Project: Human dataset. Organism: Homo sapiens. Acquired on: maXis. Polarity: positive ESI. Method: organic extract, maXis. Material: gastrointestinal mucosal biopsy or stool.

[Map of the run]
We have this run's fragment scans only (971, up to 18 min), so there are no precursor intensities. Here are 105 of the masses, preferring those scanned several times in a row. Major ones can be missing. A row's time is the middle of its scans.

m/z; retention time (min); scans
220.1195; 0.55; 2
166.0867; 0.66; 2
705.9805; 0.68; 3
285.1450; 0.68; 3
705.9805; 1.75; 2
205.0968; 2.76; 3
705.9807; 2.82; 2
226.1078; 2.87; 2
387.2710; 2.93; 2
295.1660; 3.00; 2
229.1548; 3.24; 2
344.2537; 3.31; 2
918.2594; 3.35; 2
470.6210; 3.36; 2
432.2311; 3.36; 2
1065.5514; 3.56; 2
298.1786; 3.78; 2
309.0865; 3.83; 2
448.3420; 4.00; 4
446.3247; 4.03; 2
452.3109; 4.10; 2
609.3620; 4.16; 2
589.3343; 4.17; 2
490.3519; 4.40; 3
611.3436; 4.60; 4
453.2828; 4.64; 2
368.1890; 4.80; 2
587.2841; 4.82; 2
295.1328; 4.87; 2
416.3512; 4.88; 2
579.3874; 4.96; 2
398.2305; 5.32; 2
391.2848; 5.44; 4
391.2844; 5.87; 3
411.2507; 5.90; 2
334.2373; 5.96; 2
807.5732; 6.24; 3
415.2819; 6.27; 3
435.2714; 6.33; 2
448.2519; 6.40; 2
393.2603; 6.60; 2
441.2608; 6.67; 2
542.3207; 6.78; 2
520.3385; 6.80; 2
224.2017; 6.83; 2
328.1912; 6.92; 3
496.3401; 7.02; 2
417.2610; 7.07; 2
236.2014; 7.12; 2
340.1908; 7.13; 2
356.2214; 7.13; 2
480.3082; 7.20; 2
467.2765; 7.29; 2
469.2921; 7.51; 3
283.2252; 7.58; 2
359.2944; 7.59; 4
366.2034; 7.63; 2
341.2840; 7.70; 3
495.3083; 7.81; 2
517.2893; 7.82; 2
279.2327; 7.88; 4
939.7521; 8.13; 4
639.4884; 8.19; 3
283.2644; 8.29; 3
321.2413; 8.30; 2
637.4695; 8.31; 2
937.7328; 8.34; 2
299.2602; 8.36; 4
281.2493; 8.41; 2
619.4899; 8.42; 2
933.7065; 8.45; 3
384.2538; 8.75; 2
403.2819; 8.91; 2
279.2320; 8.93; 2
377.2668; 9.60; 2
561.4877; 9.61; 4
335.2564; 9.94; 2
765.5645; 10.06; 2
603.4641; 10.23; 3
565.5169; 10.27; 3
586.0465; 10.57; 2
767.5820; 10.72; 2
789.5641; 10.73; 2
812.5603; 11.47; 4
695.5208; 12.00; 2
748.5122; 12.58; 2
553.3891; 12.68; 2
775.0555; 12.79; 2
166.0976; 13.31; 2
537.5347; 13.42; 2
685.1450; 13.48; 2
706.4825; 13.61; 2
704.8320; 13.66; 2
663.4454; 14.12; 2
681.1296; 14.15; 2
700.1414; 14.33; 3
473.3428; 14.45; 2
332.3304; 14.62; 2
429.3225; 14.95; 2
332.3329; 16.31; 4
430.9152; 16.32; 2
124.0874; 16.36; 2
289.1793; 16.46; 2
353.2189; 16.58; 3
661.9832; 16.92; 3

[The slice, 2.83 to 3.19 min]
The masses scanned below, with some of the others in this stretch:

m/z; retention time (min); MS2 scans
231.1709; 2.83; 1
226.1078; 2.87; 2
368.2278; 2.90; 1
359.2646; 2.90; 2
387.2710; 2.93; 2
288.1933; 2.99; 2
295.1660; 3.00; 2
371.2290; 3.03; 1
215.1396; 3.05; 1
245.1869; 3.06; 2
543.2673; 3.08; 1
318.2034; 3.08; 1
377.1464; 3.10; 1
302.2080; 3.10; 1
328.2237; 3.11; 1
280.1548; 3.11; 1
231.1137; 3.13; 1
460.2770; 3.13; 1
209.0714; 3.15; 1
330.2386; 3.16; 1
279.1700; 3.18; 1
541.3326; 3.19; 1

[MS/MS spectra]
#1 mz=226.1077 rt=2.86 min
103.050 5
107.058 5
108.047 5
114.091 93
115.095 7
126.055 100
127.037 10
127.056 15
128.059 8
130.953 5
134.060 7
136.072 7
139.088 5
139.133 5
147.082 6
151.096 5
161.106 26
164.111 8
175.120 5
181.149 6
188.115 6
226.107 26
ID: C11H16NO4+; most likely C11H15NO4 as [M+H]+. No structure assigned.
Annotated peaks:
- 226.107 = precursor
- 134.060 = C8H8NO+ loss of C3H8O3
- 126.055 = C6H8NO2+ loss of C5H8O2
- 114.091 = C6H12NO+ loss of C5H4O3

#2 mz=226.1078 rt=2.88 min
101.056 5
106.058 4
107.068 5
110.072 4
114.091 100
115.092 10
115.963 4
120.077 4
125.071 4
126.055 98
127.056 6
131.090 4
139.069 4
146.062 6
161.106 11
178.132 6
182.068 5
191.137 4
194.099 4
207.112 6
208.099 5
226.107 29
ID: C11H16NO4+; most likely C11H15NO4 as [M+H]+. No structure assigned.
Annotated peaks:
- 226.107 = precursor
- 126.055 = C6H8NO2+ loss of C5H8O2
- 114.091 = C6H12NO+ loss of C5H4O3

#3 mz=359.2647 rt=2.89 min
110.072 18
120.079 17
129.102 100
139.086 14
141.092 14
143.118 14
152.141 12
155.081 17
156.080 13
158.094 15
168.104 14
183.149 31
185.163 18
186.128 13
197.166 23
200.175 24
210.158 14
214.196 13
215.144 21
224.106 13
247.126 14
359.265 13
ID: By mass alone: 141.092 C8H13O2+. Tentative formulas, best first: C17H35N4O4+ 0.18. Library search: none.

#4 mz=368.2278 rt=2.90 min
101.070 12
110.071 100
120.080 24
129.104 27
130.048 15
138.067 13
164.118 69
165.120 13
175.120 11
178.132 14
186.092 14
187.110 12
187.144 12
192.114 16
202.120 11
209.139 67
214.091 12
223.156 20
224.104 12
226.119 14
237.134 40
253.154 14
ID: By mass alone: 101.070 C4H9N2O+. No confident formula. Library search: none.

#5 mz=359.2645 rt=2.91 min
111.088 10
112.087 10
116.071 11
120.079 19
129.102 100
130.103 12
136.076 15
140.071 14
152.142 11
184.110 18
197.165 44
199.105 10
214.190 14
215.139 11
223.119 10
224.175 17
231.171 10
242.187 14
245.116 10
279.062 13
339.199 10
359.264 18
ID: By mass alone: 140.071 C7H10NO2+, 116.071 C5H10NO2+. No confident formula. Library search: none.

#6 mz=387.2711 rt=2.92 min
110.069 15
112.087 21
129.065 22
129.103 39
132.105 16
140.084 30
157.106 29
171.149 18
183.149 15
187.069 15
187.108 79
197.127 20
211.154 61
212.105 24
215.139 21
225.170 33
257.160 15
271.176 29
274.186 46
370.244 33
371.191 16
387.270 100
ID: Losses from the precursor: NH3 to 370.244. By mass alone: 129.103 C6H13N2O+. Tentative formulas, best first: C17H35N6O4+ 0.49. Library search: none.

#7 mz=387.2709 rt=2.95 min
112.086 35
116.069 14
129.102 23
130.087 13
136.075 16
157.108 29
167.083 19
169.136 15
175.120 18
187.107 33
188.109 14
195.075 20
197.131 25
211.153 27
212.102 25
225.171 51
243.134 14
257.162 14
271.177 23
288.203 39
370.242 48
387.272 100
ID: Best ion formula, uncertain: C17H35N6O4+. This spectrum alone may not be enough to confirm it.
Annotated peaks:
- 387.272 = precursor
- 370.242 = C17H32N5O4+ loss of NH3
- 288.203 = C12H26N5O3+ loss of C5H9NO
- 271.177 = C12H23N4O3+ loss of C5H12N2O
- 243.134 = C11H19N2O4+ loss of C6H16N4
- 225.171 = C11H21N4O+ loss of C6H14N2O3
- 212.102 = C9H14N3O3+ loss of C8H21N3O
- 187.107 = C8H15N2O3+
- 175.120 = C6H15N4O2+
- 167.083 = C8H11N2O2+
- 157.108 = C6H13N4O+
- 136.075 = C8H10NO+
- 130.087 = C6H12NO2+
- 129.102 = C6H13N2O+
- 112.086 = C5H10N3+

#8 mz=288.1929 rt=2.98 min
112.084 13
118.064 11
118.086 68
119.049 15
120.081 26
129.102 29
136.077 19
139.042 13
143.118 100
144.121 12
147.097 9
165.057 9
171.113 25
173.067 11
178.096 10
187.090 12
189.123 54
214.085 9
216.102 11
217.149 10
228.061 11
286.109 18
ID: By mass alone: 120.081 C8H10N+, 118.086 C5H12NO2+. No confident formula. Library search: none.

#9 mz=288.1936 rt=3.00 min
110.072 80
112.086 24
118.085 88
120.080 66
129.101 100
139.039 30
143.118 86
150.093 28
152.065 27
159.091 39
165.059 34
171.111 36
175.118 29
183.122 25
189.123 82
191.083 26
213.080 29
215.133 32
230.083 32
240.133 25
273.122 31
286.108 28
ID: By mass alone: 118.085 C5H12NO2+. No confident formula. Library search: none.

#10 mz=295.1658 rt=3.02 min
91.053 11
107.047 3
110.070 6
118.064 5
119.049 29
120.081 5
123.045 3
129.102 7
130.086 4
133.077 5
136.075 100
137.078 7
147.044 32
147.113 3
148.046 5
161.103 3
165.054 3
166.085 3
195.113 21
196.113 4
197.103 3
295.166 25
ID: [M+H]+ of C15H22N2O4; probably H-Tyr-Leu-OH, CC(C)CC(NC(=O)C(N)Cc1ccc(O)cc1)C(=O)O or a near isomer. Class: Carboxylic acids and derivatives.
Annotated peaks:
- 295.166 = precursor
- 195.113 = C10H15N2O2+ loss of C5H8O2
- 147.044 = C9H7O2+ loss of C6H16N2O2
- 136.075 = C8H10NO+ loss of C7H13NO3
- 133.077 = C8H9N2+ loss of C7H14O4
- 130.086 = C6H12NO2+ loss of C9H11NO2
- 129.102 = C6H13N2O+ loss of C9H10O3
- 120.081 = C8H10N+ loss of C7H13NO4
- 119.049 = C8H7O+ loss of C7H16N2O3
- 118.064 = C8H8N+ loss of C7H15NO4
- 91.053 = C7H7+

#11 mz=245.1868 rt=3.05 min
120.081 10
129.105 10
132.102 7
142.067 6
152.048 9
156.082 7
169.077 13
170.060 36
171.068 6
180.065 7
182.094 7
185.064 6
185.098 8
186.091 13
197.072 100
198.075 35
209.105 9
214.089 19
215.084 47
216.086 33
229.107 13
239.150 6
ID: No confident formula. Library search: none.

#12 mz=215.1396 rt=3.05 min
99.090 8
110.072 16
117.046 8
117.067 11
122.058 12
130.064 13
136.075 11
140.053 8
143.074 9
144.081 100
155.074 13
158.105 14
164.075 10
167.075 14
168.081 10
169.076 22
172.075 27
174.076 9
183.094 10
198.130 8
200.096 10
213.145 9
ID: Tentative formulas, best first: C10H19N2O3+ 0.13. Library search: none.

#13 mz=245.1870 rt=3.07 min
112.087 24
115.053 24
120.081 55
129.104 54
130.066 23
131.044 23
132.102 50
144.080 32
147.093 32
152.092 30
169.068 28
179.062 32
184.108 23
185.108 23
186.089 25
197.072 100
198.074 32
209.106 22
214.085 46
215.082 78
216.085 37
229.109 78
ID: Best ion formula, uncertain: C12H25N2O3+. This spectrum alone may not be enough to confirm it. Much of the strong signal is not assigned to this ion.

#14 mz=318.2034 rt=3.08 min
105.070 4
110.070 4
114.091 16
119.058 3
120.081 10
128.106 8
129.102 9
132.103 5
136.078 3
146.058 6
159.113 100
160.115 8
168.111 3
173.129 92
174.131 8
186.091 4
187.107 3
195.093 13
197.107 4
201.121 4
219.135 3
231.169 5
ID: C14H28N3O5+; most likely C14H27N3O5 as [M+H]+. No structure assigned. Class: Carboxylic acids and derivatives.
Annotated peaks:
- 231.169 = C11H23N2O3+ loss of C3H5NO2
- 186.091 = C12H12NO+
- 173.129 = C8H17N2O2+ loss of C6H11NO3
- 159.113 = C7H15N2O2+ loss of C7H13NO3
- 132.103 = C6H14NO2+ loss of C8H14N2O3
- 129.102 = C6H13N2O+ loss of C8H15NO4
- 128.106 = C7H14NO+ loss of C7H14N2O4
- 120.081 = C8H10N+
- 114.091 = C6H12NO+
- 110.070 = C5H8N3+
Chance of each structure for C14H27N3O5 [M+H]+:
- Ser-Val-Leu, CC(C)CC(NC(=O)C(NC(=O)C(N)CO)C(C)C)C(=O)O: 25%
- Ser-Val-Ile, CCC(C)C(NC(=O)C(NC(=O)C(N)CO)C(C)C)C(=O)O: 12%
- not listed: 63%

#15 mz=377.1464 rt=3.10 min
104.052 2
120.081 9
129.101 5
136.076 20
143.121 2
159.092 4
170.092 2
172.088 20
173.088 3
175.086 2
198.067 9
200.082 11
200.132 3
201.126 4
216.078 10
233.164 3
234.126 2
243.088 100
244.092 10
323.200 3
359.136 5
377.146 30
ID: C17H20N4O6, seen as [M+H]+; assigned to Riboflavin, Cc1cc2nc3c(=O)[nH]c(=O)nc-3n(CC(O)C(O)C(O)CO)c2cc1C. Class: Pteridines and derivatives.
Annotated peaks:
- 377.146 = precursor
- 359.136 = C17H19N4O5+ loss of H2O
- 200.082 = C11H10N3O+ loss of C6H11NO5
- 172.088 = C10H10N3+
- 159.092 = C10H11N2+
- 136.076 = C8H10NO+
- 129.101 = C6H13N2O+
- 120.081 = C8H10N+
Chance of each structure for C17H20N4O6 [M+H]+:
- Riboflavin, Cc1cc2nc3c(=O)[nH]c(=O)nc-3n(CC(O)C(O)C(O)CO)c2cc1C: 91%
- not listed: 9%

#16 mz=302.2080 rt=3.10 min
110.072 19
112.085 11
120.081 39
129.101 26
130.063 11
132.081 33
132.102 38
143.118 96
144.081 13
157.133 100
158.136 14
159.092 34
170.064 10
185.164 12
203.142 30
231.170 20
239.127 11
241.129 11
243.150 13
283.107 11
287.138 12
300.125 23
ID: Best ion formula, uncertain: C14H28N3O4+.
Annotated peaks:
- 231.170 = C11H23N2O3+ loss of C3H5NO
- 185.164 = C10H21N2O+ loss of C4H7NO3
- 159.092 = C10H11N2+
- 157.133 = C8H17N2O+ loss of C6H11NO3
- 144.081 = C10H10N+
- 143.118 = C7H15N2O+ loss of C7H13NO3
- 132.102 = C6H14NO2+ loss of C8H14N2O2
- 132.081 = C9H10N+
- 129.101 = C6H13N2O+ loss of C8H15NO3
- 120.081 = C8H10N+
- 110.072 = C5H8N3+ loss of C9H20O4
Chance of each structure for C14H27N3O4 [M+H]+:
- Val-Ala-Ile, CCC(C)C(NC(=O)C(C)NC(=O)C(N)C(C)C)C(=O)O: 20%
- Ala-Val-Leu, CC(C)CC(NC(=O)C(NC(=O)C(C)N)C(C)C)C(=O)O: 6%
- Gly-Ile-Ile, CCC(C)C(NC(=O)C(NC(=O)CN)C(C)CC)C(=O)O: 5%
- Gly-Leu-Ile, CCC(C)C(NC(=O)C(CC(C)C)NC(=O)CN)C(=O)O: 5%
- Ala-Val-Ile, CCC(C)C(NC(=O)C(NC(=O)C(C)N)C(C)C)C(=O)O: 5%
- not listed: 59%

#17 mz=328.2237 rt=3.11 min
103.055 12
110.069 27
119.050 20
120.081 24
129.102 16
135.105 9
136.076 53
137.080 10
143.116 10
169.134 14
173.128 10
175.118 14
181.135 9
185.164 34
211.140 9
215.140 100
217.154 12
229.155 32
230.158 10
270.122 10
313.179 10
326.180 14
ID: By mass alone: 120.081 C8H10N+, 103.055 C8H7+. Tentative formulas, best first: C16H30N3O4+ 0.25. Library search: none.

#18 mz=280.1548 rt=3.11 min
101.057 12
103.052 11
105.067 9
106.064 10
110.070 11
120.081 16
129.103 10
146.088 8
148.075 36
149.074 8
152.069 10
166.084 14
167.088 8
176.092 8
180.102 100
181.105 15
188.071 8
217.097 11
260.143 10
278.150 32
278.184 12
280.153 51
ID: Best ion formula, uncertain: C15H22NO4+.
Annotated peaks:
- 180.102 = C10H14NO2+ loss of C5H8O2
- 176.092 = C7H14NO4+ loss of C8H8
- 148.075 = C9H10NO+ loss of C6H12O3
- 120.081 = C8H10N+ loss of C7H12O4
- 106.064 = C7H8N+ loss of C8H14O4

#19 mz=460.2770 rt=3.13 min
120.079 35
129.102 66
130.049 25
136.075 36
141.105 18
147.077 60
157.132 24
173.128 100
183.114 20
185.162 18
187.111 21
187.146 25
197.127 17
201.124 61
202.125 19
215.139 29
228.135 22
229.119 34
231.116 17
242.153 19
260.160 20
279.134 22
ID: No confident formula. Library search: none.

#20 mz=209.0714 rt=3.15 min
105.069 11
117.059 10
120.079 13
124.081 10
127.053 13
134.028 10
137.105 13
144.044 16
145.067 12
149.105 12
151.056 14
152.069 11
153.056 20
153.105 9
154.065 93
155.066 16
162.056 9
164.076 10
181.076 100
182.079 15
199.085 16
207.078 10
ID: Best ion formula, uncertain: C13H9N2O+.
Annotated peaks:
- 181.076 = C12H9N2+ loss of CO
- 154.065 = C11H8N+ loss of C2HNO
- 144.044 = C9H6NO+ loss of C4H3N
- 127.053 = C10H7+ loss of C3H2N2O

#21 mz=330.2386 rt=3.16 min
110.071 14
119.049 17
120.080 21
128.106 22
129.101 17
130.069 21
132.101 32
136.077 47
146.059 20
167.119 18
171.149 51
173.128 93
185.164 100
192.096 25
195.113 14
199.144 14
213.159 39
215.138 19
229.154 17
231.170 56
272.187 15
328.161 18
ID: Best ion formula, uncertain: C16H32N3O4+.
Annotated peaks:
- 272.187 = C14H26NO4+ loss of C2H6N2
- 231.170 = C11H23N2O3+ loss of C5H9NO
- 229.154 = C11H21N2O3+ loss of C5H11NO
- 215.138 = C10H19N2O3+ loss of C6H13NO
- 213.159 = C11H21N2O2+ loss of C5H11NO2
- 199.144 = C10H19N2O2+ loss of C6H13NO2
- 192.096 = C6H14N3O4+ loss of C10H18
- 185.164 = C10H21N2O+ loss of C6H11NO3
- 173.128 = C8H17N2O2+ loss of C8H15NO2
- 171.149 = C9H19N2O+ loss of C7H13NO3
- 167.119 = C9H15N2O+ loss of C7H17NO3
- 146.059 = C9H8NO+
- 132.101 = C6H14NO2+ loss of C10H18N2O2
- 129.101 = C6H13N2O+
- 128.106 = C7H14NO+
- 120.080 = C8H10N+
- 119.049 = C8H7O+
- 110.071 = C5H8N3+
Chance of each structure for C16H31N3O4 [M+H]+:
- Val-Val-Ile, CCC(C)C(NC(=O)C(NC(=O)C(N)C(C)C)C(C)C)C(=O)O: 10%
- Ile-Val-Val, CCC(C)C(N)C(=O)NC(C(=O)NC(C(=O)O)C(C)C)C(C)C: 8%
- Leu-Val-Val, CC(C)CC(N)C(=O)NC(C(=O)NC(C(=O)O)C(C)C)C(C)C: 6%
- Val-Ile-Val, CCC(C)C(NC(=O)C(N)C(C)C)C(=O)NC(C(=O)O)C(C)C: 3%
- not listed: 73%

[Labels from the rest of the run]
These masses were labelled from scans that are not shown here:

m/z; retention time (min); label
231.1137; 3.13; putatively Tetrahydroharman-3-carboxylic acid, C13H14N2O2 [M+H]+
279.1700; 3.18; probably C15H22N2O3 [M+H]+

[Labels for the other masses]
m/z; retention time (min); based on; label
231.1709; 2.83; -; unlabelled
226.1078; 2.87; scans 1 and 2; probably C11H15NO4 [M+H]+
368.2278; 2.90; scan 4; unlabelled
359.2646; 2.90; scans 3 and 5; unlabelled
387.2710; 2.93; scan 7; tentatively C17H35N6O4+
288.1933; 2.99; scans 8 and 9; unlabelled
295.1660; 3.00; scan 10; likely H-Tyr-Leu-OH or an isomer, C15H22N2O4 [M+H]+
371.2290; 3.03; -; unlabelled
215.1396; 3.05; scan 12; unlabelled
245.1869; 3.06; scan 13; tentatively C12H25N2O3+ (the spectrum may be mixed)
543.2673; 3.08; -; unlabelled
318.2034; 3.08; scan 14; probably C14H27N3O5 [M+H]+
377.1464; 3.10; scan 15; Riboflavin, C17H20N4O6 [M+H]+
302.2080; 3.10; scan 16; tentatively C14H28N3O4+
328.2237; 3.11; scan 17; unlabelled
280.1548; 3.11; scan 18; tentatively C15H22NO4+
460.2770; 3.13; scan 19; unlabelled
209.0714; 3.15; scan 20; tentatively C13H9N2O+
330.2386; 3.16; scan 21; tentatively C16H32N3O4+
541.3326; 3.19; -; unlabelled